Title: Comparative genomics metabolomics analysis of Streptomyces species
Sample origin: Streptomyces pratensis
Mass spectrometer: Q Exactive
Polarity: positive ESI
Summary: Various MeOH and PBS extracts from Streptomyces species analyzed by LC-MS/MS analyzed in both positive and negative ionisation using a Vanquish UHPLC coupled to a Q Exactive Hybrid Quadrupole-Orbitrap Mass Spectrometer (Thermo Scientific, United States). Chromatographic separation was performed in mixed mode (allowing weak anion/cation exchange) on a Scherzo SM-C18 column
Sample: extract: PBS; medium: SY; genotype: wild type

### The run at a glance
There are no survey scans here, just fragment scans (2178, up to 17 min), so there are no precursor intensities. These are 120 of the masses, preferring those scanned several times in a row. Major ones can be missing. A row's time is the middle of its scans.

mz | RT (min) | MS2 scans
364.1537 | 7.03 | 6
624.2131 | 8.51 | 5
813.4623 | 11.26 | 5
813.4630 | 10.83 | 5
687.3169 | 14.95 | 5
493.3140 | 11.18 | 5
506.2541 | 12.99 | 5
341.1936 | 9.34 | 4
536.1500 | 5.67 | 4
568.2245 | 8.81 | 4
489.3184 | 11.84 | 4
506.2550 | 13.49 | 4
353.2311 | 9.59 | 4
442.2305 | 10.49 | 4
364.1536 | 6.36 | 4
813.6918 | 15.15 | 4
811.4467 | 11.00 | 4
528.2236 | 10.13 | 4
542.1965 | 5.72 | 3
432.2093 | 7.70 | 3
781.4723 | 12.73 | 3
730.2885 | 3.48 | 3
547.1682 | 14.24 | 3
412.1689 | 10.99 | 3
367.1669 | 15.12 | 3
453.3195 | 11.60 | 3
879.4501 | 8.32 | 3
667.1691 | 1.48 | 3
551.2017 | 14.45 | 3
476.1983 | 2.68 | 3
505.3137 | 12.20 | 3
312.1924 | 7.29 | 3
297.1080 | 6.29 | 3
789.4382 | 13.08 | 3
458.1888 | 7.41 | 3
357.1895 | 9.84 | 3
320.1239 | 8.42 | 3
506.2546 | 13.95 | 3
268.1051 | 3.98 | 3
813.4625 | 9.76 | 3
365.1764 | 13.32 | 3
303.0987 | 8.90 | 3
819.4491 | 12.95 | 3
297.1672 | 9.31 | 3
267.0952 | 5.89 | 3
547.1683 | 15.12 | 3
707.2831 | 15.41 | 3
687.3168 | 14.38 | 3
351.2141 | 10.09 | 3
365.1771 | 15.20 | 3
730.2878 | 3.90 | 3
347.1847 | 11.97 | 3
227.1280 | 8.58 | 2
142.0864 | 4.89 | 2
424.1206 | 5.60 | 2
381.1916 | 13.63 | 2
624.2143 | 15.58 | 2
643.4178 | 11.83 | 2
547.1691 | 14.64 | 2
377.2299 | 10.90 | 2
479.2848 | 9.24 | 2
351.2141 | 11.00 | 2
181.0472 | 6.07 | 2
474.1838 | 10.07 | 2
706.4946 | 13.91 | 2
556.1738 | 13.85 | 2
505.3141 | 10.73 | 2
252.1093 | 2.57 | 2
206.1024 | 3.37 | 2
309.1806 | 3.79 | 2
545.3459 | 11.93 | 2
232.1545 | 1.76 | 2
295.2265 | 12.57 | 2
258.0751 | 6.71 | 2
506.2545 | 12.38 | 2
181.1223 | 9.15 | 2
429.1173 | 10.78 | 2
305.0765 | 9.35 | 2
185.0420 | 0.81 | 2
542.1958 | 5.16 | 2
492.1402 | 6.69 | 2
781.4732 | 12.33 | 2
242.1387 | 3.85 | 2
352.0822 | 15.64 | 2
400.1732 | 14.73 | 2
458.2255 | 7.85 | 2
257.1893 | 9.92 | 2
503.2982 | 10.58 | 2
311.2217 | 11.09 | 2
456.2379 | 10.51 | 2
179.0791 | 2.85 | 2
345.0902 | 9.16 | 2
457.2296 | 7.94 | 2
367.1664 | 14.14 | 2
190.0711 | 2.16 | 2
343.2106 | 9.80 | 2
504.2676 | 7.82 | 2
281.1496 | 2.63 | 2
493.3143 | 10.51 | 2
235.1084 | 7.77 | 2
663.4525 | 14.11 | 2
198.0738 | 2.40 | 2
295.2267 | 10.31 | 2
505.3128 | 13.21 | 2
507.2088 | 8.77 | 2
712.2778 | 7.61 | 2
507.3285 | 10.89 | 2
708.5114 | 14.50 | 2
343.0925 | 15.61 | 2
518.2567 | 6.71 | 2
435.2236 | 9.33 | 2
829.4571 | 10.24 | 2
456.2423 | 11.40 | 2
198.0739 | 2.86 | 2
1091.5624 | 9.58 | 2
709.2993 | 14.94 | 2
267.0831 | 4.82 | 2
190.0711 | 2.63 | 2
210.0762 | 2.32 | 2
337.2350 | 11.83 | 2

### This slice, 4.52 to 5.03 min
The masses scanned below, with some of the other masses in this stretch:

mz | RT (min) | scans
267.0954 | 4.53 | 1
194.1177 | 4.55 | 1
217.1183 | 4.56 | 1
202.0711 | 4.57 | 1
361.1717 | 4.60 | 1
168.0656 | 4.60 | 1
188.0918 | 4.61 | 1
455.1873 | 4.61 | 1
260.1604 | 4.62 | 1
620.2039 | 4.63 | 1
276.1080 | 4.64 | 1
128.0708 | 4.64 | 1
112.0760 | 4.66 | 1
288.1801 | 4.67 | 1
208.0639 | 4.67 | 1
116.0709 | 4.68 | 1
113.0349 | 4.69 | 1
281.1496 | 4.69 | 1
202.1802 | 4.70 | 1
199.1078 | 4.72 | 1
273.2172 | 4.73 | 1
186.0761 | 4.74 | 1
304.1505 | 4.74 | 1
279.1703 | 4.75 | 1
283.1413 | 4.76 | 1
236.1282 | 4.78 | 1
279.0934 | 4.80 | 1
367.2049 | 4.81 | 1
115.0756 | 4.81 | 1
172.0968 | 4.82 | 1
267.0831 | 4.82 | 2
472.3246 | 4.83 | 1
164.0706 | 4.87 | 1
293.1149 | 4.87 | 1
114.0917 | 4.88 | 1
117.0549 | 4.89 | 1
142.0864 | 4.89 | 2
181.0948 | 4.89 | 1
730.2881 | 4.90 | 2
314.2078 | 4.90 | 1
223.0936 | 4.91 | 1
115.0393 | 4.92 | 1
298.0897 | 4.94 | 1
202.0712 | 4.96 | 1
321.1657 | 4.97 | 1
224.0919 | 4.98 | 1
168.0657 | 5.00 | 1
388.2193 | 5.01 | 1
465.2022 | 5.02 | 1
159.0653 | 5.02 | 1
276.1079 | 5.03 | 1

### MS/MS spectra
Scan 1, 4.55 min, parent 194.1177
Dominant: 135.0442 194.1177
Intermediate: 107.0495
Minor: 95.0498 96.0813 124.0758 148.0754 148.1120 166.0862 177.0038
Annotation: The ion is C11H16NO2+. Confidence 1.00.
Fragment ions:
- 107.0495: C7H7O+ (C4H9NO lost)
- 135.0442: C8H7O2+ (C3H9N lost)
- 194.1177: C11H16NO2+ (precursor)

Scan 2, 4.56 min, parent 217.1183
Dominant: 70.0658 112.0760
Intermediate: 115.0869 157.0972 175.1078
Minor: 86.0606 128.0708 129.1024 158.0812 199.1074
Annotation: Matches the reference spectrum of 2,5-Bis(acetylamino)pentanoic acid. Formula C9H16N2O4, ion [M+H]+, structure CC(=O)NCCCC(NC(C)=O)C(=O)O. Isomers are not excluded.
Fragment ions:
- 70.0658: C4H8N+ (C5H9NO4 lost)
- 112.0760: C6H10NO+ (C3H7NO3 lost)
- 115.0869: C5H11N2O+ (C4H6O3 lost)
- 129.1024: C6H13N2O+ (C3H4O3 lost)
- 157.0972: C7H13N2O2+ (C2H4O2 lost)
- 158.0812: C7H12NO3+ (C2H5NO lost)
- 175.1078: C7H15N2O3+ (C2H2O lost)
- 199.1074: C9H15N2O3+ (H2O lost)

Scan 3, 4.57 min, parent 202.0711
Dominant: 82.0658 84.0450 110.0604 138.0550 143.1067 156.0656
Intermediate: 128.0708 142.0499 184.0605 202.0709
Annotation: The ion is C8H12NO5+. Confidence 0.99. Class: Carboxylic acids and derivatives.
Candidates for C8H13NO6 [M+H-H2O]+, with the chance of each:
- 2-(1-carboxyethylamino)pentanedioic acid, CC(NC(CCC(=O)O)C(=O)O)C(=O)O (18%)
- not listed (82%)
Fragment ions:
- 82.0658: C5H8N+ (C3H4O5 lost)
- 84.0450: C4H6NO+ (C4H6O4 lost)
- 110.0604: C6H8NO+ (C2H4O4 lost)
- 128.0708: C6H10NO2+ (C2H2O3 lost)
- 138.0550: C7H8NO2+ (CH2O2 + H2O lost)
- 142.0499: C6H8NO3+ (C2H4O2 lost)
- 156.0656: C7H10NO3+ (CH2O2 lost)
- 184.0605: C8H10NO4+ (H2O lost)
- 202.0709: C8H12NO5+ (precursor)

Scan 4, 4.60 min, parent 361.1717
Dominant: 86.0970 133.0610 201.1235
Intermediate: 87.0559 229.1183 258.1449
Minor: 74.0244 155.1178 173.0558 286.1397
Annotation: Ion C14H25N4O7+, likely [M+H]+ of C14H24N4O7; structure open. Confidence 0.96. Class: Polypeptides.
Candidates for C14H24N4O7 [M+H]+, with the chance of each:
- Asp-Leu-Asn, CC(C)CC(NC(=O)C(N)CC(=O)O)C(=O)NC(CC(N)=O)C(=O)O (15%)
- not listed (85%)
Fragment ions:
- 74.0244: C2H4NO2+
- 86.0970: C5H12N+
- 87.0559: C3H7N2O+
- 133.0610: C4H9N2O3+
- 155.1178: C8H15N2O+
- 173.0558: C6H9N2O4+ (C8H16N2O3 lost)
- 201.1235: C9H17N2O3+ (C5H8N2O4 lost)
- 229.1183: C10H17N2O4+ (C4H8N2O3 lost)
- 258.1449: C11H20N3O4+ (C3H5NO3 lost)
- 286.1397: C12H20N3O5+ (C2H5NO2 lost)

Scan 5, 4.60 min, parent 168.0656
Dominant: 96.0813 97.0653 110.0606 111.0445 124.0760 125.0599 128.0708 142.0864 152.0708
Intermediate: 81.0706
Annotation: The ion is C8H10NO3+. Confidence 1.00.
Fragment ions:
- 81.0706: C6H9+ (C2HNO3 lost)
- 96.0813: C6H10N+ (C2O3 lost)
- 97.0653: C6H9O+ (C2HNO2 lost)
- 110.0606: C6H8NO+ (C2H2O2 lost)
- 111.0445: C6H7O2+ (C2H3NO lost)
- 124.0760: C7H10NO+ (CO2 lost)
- 125.0599: C7H9O2+ (HNCO lost)

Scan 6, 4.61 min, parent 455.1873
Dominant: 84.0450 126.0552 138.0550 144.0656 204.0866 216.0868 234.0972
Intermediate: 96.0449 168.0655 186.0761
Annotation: Ion C17H31N2O12+, likely [M+H]+ of C17H30N2O12; structure open. Confidence 0.95.
Fragment ions:
- 84.0450: C4H6NO+
- 96.0449: C5H6NO+
- 126.0552: C6H8NO2+
- 138.0550: C7H8NO2+
- 144.0656: C6H10NO3+
- 168.0655: C8H10NO3+
- 186.0761: C8H12NO4+
- 204.0866: C8H14NO5+
- 216.0868: C9H14NO5+
- 234.0972: C9H16NO6+

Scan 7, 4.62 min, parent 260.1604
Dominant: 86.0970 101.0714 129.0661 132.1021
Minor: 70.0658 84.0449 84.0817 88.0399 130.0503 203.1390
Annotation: Ion C11H22N3O4+, likely [M+H]+ of C11H21N3O4; structure open. Confidence 0.99.
Fragment ions:
- 86.0970: C5H12N+ (C6H10N2O4 lost)
- 101.0714: C4H9N2O+ (C7H13NO3 lost)
- 129.0661: C5H9N2O2+ (C6H13NO2 lost)
- 132.1021: C6H14NO2+ (C5H8N2O2 lost)
- 203.1390: C9H19N2O3+ (C2H3NO lost)

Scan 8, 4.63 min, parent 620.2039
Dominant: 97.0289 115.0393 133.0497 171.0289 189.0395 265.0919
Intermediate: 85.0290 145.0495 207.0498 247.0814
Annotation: Tentatively Ribocitrin, O=C(O)CCC(CC(=O)O)(OC1OC(CO)C(OC2OC(CO)C(O)C2OC2OC(CO)C(O)C2O)C1O)C(=O)O or a related isomer (C22H34O19, [M+NH4]+). Confidence 0.52.
Candidates for C22H34O19 [M+NH4]+, with the chance of each:
- Ribocitrin, O=C(O)CCC(CC(=O)O)(OC1OC(CO)C(OC2OC(CO)C(O)C2OC2OC(CO)C(O)C2O)C1O)C(=O)O (26%)
- O=C(O)CCC(CC(=O)O)(OC1OC(CO)C(OC2OC(CO)C(O)C2O)C1OC1OC(CO)C(O)C1O)C(=O)O (11%)
- not listed (63%)
Fragment ions:
- 85.0290: C4H5O2+
- 97.0289: C5H5O2+
- 115.0393: C5H7O3+
- 133.0497: C5H9O4+
- 145.0495: C6H9O4+
- 171.0289: C7H7O5+
- 189.0395: C7H9O6+
- 207.0498: C7H11O7+
- 247.0814: C10H15O7+
- 265.0919: C10H17O8+

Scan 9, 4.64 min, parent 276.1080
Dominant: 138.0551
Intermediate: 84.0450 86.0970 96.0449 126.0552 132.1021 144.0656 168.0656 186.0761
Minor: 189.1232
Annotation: The ion is C11H18NO7+. Confidence 1.00.
Fragment ions:
- 84.0450: C4H6NO+ (C7H12O6 lost)
- 86.0970: C5H12N+ (C6H6O7 lost)
- 96.0449: C5H6NO+ (C6H12O6 lost)
- 126.0552: C6H8NO2+ (C5H10O5 lost)
- 132.1021: C6H14NO2+ (C5H4O5 lost)
- 138.0551: C7H8NO2+ (C4H10O5 lost)
- 144.0656: C6H10NO3+ (C5H8O4 lost)
- 168.0656: C8H10NO3+ (C3H8O4 lost)
- 186.0761: C8H12NO4+ (C3H6O3 lost)

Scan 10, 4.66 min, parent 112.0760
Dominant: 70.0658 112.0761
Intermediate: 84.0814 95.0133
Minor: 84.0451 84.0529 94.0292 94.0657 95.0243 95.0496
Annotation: Ion C6H10NO+, likely [M+H]+ of C6H9NO; structure open. Confidence 0.73.
Fragment ions:
- 70.0658: C4H8N+ (C2H2O lost)
- 84.0451: C4H6NO+ (C2H4 lost)
- 84.0814: C5H10N+ (CO lost)
- 94.0657: C6H8N+ (H2O lost)
- 95.0496: C6H7O+ (NH3 lost)
- 112.0761: C6H10NO+ (precursor)

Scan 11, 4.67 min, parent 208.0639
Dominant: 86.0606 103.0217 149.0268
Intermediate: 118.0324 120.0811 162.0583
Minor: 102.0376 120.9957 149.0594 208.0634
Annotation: Ion C7H14NO4S+, likely [M+H]+ of C7H13NO4S; structure open. Confidence 1.00.
Candidates for C7H13NO4S [M+H]+, with the chance of each:
- CC(=O)NCCSCC(O)C(=O)O (in silico) (17%)
- S-(2-Hydroxyethyl)-N-acetyl-cysteine, CC(=O)NC(CSCCO)C(=O)O (4%)
- not listed (79%)
Fragment ions:
- 86.0606: C4H8NO+ (C3H6O3S lost)
- 102.0376: C4H8NS+ (C3H6O4 lost)
- 103.0217: C4H7OS+ (C3H7NO3 lost)
- 118.0324: C4H8NOS+ (C3H6O3 lost)
- 120.9957: C3H5O3S+ (C4H9NO lost)
- 149.0268: C5H9O3S+ (C2H5NO lost)
- 162.0583: C6H12NO2S+ (CH2O2 lost)
- 208.0634: C7H14NO4S+ (precursor)

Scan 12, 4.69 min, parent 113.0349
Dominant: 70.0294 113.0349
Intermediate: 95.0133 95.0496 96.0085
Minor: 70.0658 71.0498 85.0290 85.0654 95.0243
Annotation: Ion C4H5N2O2+, likely [M+H]+ of C4H4N2O2; structure open. Confidence 0.99.
Candidates for C4H4N2O2 [M+H]+, with the chance of each:
- Uracil, O=c1cc[nH]c(=O)[nH]1 (14%)
- not listed (86%)
Fragment ions:
- 70.0294: C3H4NO+ (HNCO lost)
- 95.0243: C4H3N2O+ (H2O lost)
- 96.0085: C4H2NO2+ (NH3 lost)
- 113.0349: C4H5N2O2+ (precursor)

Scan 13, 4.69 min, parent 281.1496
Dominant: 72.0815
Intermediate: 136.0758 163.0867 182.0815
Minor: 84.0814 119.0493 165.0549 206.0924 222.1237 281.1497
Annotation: C14H20N2O4, [M+H]+: Val-Tyr or an isomer (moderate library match). CC(C)C(N)C(=O)NC(Cc1ccc(O)cc1)C(=O)O.
Fragment ions:
- 72.0815: C4H10N+
- 119.0493: C8H7O+ (C6H14N2O3 lost)
- 136.0758: C8H10NO+ (C6H11NO3 lost)
- 165.0549: C9H9O3+ (C5H12N2O lost)
- 182.0815: C9H12NO3+ (C5H9NO lost)
- 281.1497: C14H21N2O4+ (precursor)

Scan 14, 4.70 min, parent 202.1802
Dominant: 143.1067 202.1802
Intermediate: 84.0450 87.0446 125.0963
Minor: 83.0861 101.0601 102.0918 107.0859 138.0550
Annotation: The ion is C11H24NO2+. Confidence 0.99.
Fragment ions:
- 83.0861: C6H11+ (C5H13NO2 lost)
- 84.0450: C4H6NO+
- 87.0446: C4H7O2+ (C7H17N lost)
- 101.0601: C5H9O2+ (C6H15N lost)
- 102.0918: C5H12NO+ (C6H12O lost)
- 107.0859: C8H11+
- 125.0963: C8H13O+
- 143.1067: C8H15O2+ (C3H9N lost)
- 202.1802: C11H24NO2+ (precursor)

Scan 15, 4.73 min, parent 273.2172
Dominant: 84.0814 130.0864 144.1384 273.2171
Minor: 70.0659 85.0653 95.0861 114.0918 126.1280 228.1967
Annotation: Ion C14H29N2O3+, likely [M+H]+ of C14H28N2O3; structure open. Confidence 0.96.
Fragment ions:
- 70.0659: C4H8N+
- 84.0814: C5H10N+ (C9H19NO3 lost)
- 130.0864: C6H12NO2+ (C8H17NO lost)
- 144.1384: C8H18NO+ (C6H11NO2 lost)
- 273.2171: C14H29N2O3+ (precursor)

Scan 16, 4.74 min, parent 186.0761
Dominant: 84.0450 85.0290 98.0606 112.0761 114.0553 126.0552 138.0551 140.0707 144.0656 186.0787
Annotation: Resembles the [M+H-H2O]+ spectrum of N-acetylglucosamine (CC(=O)NC1C(O)OC(CO)C(O)C1O, m/z 204.0866); the precursor differs by -H2O. (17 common, 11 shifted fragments) That gives C8H12NO4+. The link is tentative.
Fragment ions:
- 84.0450: C4H6NO+ (C4H6O3 lost)
- 85.0290: C4H5O2+ (C4H7NO2 lost)
- 98.0606: C5H8NO+ (C3H4O3 lost)
- 112.0761: C6H10NO+ (C2H2O3 lost)
- 114.0553: C5H8NO2+ (C3H4O2 lost)
- 126.0552: C6H8NO2+ (C2H4O2 lost)
- 138.0551: C7H8NO2+ (CH4O2 lost)
- 140.0707: C7H10NO2+ (CH2O2 lost)
- 144.0656: C6H10NO3+ (C2H2O lost)
- 186.0787: C8H12NO4+ (precursor)

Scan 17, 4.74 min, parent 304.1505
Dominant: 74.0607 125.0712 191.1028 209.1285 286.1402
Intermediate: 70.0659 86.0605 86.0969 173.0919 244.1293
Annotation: Ion C12H22N3O6+, likely [M+H]+ of C12H21N3O6; structure open. Confidence 0.97.
Candidates for C12H21N3O6 [M+H]+, with the chance of each:
- CC(=O)NC(C)C(=O)NC(C(=O)NC(C)C(=O)O)C(C)O (in silico) (12%)
- not listed (88%)
Fragment ions:
- 70.0659: C4H8N+
- 74.0607: C3H8NO+
- 86.0605: C4H8NO+
- 86.0969: C5H12N+
- 125.0712: C6H9N2O+ (C6H13NO5 lost)
- 173.0919: C7H13N2O3+ (C5H9NO3 lost)
- 191.1028: C7H15N2O4+ (C5H7NO2 lost)
- 209.1285: C11H17N2O2+ (CH5NO4 lost)
- 244.1293: C10H18N3O4+ (C2H4O2 lost)
- 286.1402: C12H20N3O5+ (H2O lost)

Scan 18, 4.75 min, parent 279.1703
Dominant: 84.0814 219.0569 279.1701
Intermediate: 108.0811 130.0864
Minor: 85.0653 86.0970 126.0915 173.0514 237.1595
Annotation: Best ion formula, uncertain: C15H23N2O3+. The call may need more than this one scan. Confidence 0.76.
Fragment ions:
- 84.0814: C5H10N+ (C10H13NO3 lost)
- 85.0653: C5H9O+ (C10H14N2O2 lost)
- 86.0970: C5H12N+ (C10H11NO3 lost)
- 108.0811: C7H10N+ (C8H13NO3 lost)
- 126.0915: C7H12NO+ (C8H11NO2 lost)
- 130.0864: C6H12NO2+ (C9H11NO lost)
- 237.1595: C13H21N2O2+ (C2H2O lost)
- 279.1701: C15H23N2O3+ (precursor)

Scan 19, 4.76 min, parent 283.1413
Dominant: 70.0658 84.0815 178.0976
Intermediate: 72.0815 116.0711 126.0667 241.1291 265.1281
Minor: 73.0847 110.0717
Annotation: Small ions: 126.0667 C5H8N3O+, 116.0711 C5H10NO2+, 110.0717 C5H8N3+, 84.0815 C5H10N+, 70.0658 C4H8N+. No confident formula. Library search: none.

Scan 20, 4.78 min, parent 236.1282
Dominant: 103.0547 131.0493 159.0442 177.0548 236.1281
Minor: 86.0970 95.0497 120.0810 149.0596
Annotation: The ion is C13H18NO3+. Confidence 1.00.
Fragment ions:
- 103.0547: C8H7+ (C5H11NO3 lost)
- 131.0493: C9H7O+ (C4H11NO2 lost)
- 159.0442: C10H7O2+
- 177.0548: C10H9O3+ (C3H9N lost)
- 236.1281: C13H18NO3+ (precursor)

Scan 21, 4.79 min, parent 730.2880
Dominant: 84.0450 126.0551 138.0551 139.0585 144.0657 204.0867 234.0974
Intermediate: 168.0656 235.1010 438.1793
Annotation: Ion C28H48N3O19+, likely [M+H]+ of C28H47N3O19; structure open. Confidence 0.86.
Fragment ions:
- 84.0450: C4H6NO+
- 126.0551: C6H8NO2+
- 138.0551: C7H8NO2+
- 144.0657: C6H10NO3+
- 168.0656: C8H10NO3+
- 204.0867: C8H14NO5+
- 234.0974: C9H16NO6+

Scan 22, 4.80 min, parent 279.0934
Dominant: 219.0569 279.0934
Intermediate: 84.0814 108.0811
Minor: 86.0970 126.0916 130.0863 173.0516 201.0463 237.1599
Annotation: Small ions: 130.0863 C6H12NO2+, 86.0970 C5H12N+, 84.0814 C5H10N+. No confident formula. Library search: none.

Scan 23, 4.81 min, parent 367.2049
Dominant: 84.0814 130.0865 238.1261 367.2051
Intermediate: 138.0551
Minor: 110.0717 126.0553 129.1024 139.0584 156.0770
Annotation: Best ion formula, uncertain: C19H31N2O3S+. Confidence 0.62.
Fragment ions:
- 84.0814: C5H10N+
- 129.1024: C6H13N2O+
- 130.0865: C6H12NO2+
- 138.0551: C7H8NO2+
- 238.1261: C13H20NOS+ (C6H11NO2 lost)
- 367.2051: C19H31N2O3S+ (precursor)

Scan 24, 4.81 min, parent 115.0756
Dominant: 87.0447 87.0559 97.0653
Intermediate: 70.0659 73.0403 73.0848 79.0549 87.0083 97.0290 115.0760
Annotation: Neutral losses: H2O to 97.0653, C2H4 to 87.0447, 2 H2O to 79.0549. Small ions: 97.0653 C6H9O+, 87.0559 C3H7N2O+, 87.0447 C4H7O2+, 73.0403 C2H5N2O+. No confident formula. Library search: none.

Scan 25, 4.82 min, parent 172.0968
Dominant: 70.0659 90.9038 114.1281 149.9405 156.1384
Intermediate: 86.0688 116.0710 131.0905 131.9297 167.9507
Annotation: Ion C8H14NO3+, likely [M+H]+ of C8H13NO3; structure open. Some main peaks are unassigned, so the spectrum may be mixed.

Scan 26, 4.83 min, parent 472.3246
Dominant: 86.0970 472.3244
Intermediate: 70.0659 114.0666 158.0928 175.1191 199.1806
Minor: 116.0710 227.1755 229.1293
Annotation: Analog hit: leucylleucylarginine | CC(C)CC(N)C(=O)NC(CC(C)C)C(=O)NC(CCCN=C(N)N)C(=O)O | [M+H]+ | delta +71.0371 | +C3H5NO. 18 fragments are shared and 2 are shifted. That gives C21H41N7O5 ([M+H]+). The scaffold is a hypothesis.
Fragment ions:
- 70.0659: C4H8N+
- 86.0970: C5H12N+
- 116.0710: C5H10NO2+
- 158.0928: C6H12N3O2+
- 175.1191: C6H15N4O2+
- 199.1806: C11H23N2O+
- 227.1755: C12H23N2O2+
- 229.1293: C9H17N4O3+
- 472.3244: C21H42N7O5+ (precursor)

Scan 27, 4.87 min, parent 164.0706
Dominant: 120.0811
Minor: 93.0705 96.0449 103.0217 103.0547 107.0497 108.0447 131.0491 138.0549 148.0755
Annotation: The ion is C9H10NO2+. Confidence 0.99.
Fragment ions:
- 103.0547: C8H7+ (CH3NO2 lost)
- 120.0811: C8H10N+ (CO2 lost)

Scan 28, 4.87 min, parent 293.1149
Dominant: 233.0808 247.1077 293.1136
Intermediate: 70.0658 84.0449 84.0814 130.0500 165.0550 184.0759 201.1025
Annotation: Small ions: 130.0500 C5H8NO3+, 84.0814 C5H10N+, 84.0449 C4H6NO+, 70.0658 C4H8N+. No confident formula. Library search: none.

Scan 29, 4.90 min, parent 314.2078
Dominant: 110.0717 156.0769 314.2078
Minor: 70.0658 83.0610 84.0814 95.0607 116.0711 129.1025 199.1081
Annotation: Small ions: 156.0769 C6H10N3O2+, 129.1025 C6H13N2O+, 116.0711 C5H10NO2+, 110.0717 C5H8N3+, 95.0607 C5H7N2+, 84.0814 C5H10N+, 83.0610 C4H7N2+, 70.0658 C4H8N+. Formula candidates: C15H28N3O4+, score 0.38. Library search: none.

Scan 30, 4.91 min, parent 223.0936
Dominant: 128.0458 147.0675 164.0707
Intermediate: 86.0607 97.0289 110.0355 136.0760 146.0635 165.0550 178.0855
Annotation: Best ion formula, uncertain: C8H11N6O2+. This ion alone may not settle the call.

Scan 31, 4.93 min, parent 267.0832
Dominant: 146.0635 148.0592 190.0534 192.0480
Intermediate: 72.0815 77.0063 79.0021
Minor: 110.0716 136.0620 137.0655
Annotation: Small ions: 136.0620 C5H6N5+, 110.0716 C5H8N3+. No confident formula. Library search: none.

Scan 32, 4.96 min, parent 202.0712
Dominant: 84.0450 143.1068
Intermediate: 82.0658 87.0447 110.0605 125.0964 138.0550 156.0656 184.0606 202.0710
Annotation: The ion is C8H12NO5+. Confidence 0.98.
Fragment ions:
- 82.0658: C5H8N+ (C3H4O5 lost)
- 84.0450: C4H6NO+ (C4H6O4 lost)
- 87.0447: C4H7O2+ (C4H5NO3 lost)
- 110.0605: C6H8NO+ (C2H4O4 lost)
- 138.0550: C7H8NO2+ (CH2O2 + H2O lost)
- 156.0656: C7H10NO3+ (CH2O2 lost)
- 184.0606: C8H10NO4+ (H2O lost)
- 202.0710: C8H12NO5+ (precursor)

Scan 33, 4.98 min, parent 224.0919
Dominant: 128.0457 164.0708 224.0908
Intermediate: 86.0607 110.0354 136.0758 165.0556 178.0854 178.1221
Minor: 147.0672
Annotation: The ion is C11H14NO4+.

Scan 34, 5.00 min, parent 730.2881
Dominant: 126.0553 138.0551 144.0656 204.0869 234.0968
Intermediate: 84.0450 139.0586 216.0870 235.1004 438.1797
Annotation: Ion C28H48N3O19+, likely [M+H]+ of C28H47N3O19; structure open. Confidence 0.86. Class: Organooxygen compounds.
Fragment ions:
- 84.0450: C4H6NO+
- 126.0553: C6H8NO2+
- 138.0551: C7H8NO2+
- 144.0656: C6H10NO3+
- 204.0869: C8H14NO5+
- 216.0870: C9H14NO5+
- 234.0968: C9H16NO6+

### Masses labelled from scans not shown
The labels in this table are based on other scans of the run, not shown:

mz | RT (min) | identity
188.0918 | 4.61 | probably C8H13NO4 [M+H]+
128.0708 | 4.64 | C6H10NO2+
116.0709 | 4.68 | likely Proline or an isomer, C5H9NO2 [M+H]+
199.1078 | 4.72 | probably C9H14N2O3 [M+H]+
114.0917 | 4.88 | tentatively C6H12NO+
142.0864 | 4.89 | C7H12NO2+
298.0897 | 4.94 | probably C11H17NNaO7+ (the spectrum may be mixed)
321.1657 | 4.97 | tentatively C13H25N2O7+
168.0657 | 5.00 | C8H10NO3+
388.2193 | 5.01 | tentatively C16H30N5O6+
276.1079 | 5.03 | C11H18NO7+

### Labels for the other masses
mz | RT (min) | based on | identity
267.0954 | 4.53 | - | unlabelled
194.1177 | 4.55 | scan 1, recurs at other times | C11H16NO2+ (perhaps background, or a peak's tail)
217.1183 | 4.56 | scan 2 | putatively 2,5-Bis(acetylamino)pentanoic acid, C9H16N2O4 [M+H]+
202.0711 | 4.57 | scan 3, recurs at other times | C8H12NO5+ (perhaps background, or a peak's tail)
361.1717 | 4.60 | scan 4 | probably C14H24N4O7 [M+H]+
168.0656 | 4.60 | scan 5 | C8H10NO3+
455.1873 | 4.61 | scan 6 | probably C17H30N2O12 [M+H]+
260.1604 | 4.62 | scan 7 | probably C11H21N3O4 [M+H]+
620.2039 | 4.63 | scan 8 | tentatively Ribocitrin or an isomer, C22H34O19 [M+NH4]+
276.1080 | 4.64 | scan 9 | C11H18NO7+
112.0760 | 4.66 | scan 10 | probably C6H9NO [M+H]+
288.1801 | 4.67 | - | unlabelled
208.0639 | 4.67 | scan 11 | probably C7H13NO4S [M+H]+
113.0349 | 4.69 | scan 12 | probably C4H4N2O2 [M+H]+
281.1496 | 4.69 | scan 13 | tentatively Val-Tyr or an isomer, C14H20N2O4 [M+H]+
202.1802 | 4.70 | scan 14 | C11H24NO2+
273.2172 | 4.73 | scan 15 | probably C14H28N2O3 [M+H]+
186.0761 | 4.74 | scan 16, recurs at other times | C8H12NO4+ (perhaps background, or a peak's tail)
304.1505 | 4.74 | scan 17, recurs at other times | probably C12H21N3O6 [M+H]+ (perhaps background, or a peak's tail)
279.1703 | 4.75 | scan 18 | tentatively C15H23N2O3+
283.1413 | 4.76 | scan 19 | unlabelled
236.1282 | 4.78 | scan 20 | C13H18NO3+
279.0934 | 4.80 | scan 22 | unlabelled
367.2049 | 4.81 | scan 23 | tentatively C19H31N2O3S+
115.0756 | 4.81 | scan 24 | unlabelled
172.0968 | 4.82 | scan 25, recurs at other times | probably C8H13NO3 [M+H]+ (the spectrum may be mixed) (perhaps background, or a peak's tail)
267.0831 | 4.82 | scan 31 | unlabelled
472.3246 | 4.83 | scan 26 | probably C21H41N7O5 [M+H]+
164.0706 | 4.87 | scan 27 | C9H10NO2+
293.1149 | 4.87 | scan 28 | unlabelled
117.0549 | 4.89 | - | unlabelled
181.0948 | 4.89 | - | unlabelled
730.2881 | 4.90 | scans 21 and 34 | probably C28H47N3O19 [M+H]+
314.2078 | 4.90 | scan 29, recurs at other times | unlabelled (perhaps background, or a peak's tail)
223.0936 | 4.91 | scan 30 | tentatively C8H11N6O2+
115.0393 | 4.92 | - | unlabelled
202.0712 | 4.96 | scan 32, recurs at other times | C8H12NO5+ (perhaps background, or a peak's tail)
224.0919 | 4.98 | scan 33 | probably C11H14NO4+
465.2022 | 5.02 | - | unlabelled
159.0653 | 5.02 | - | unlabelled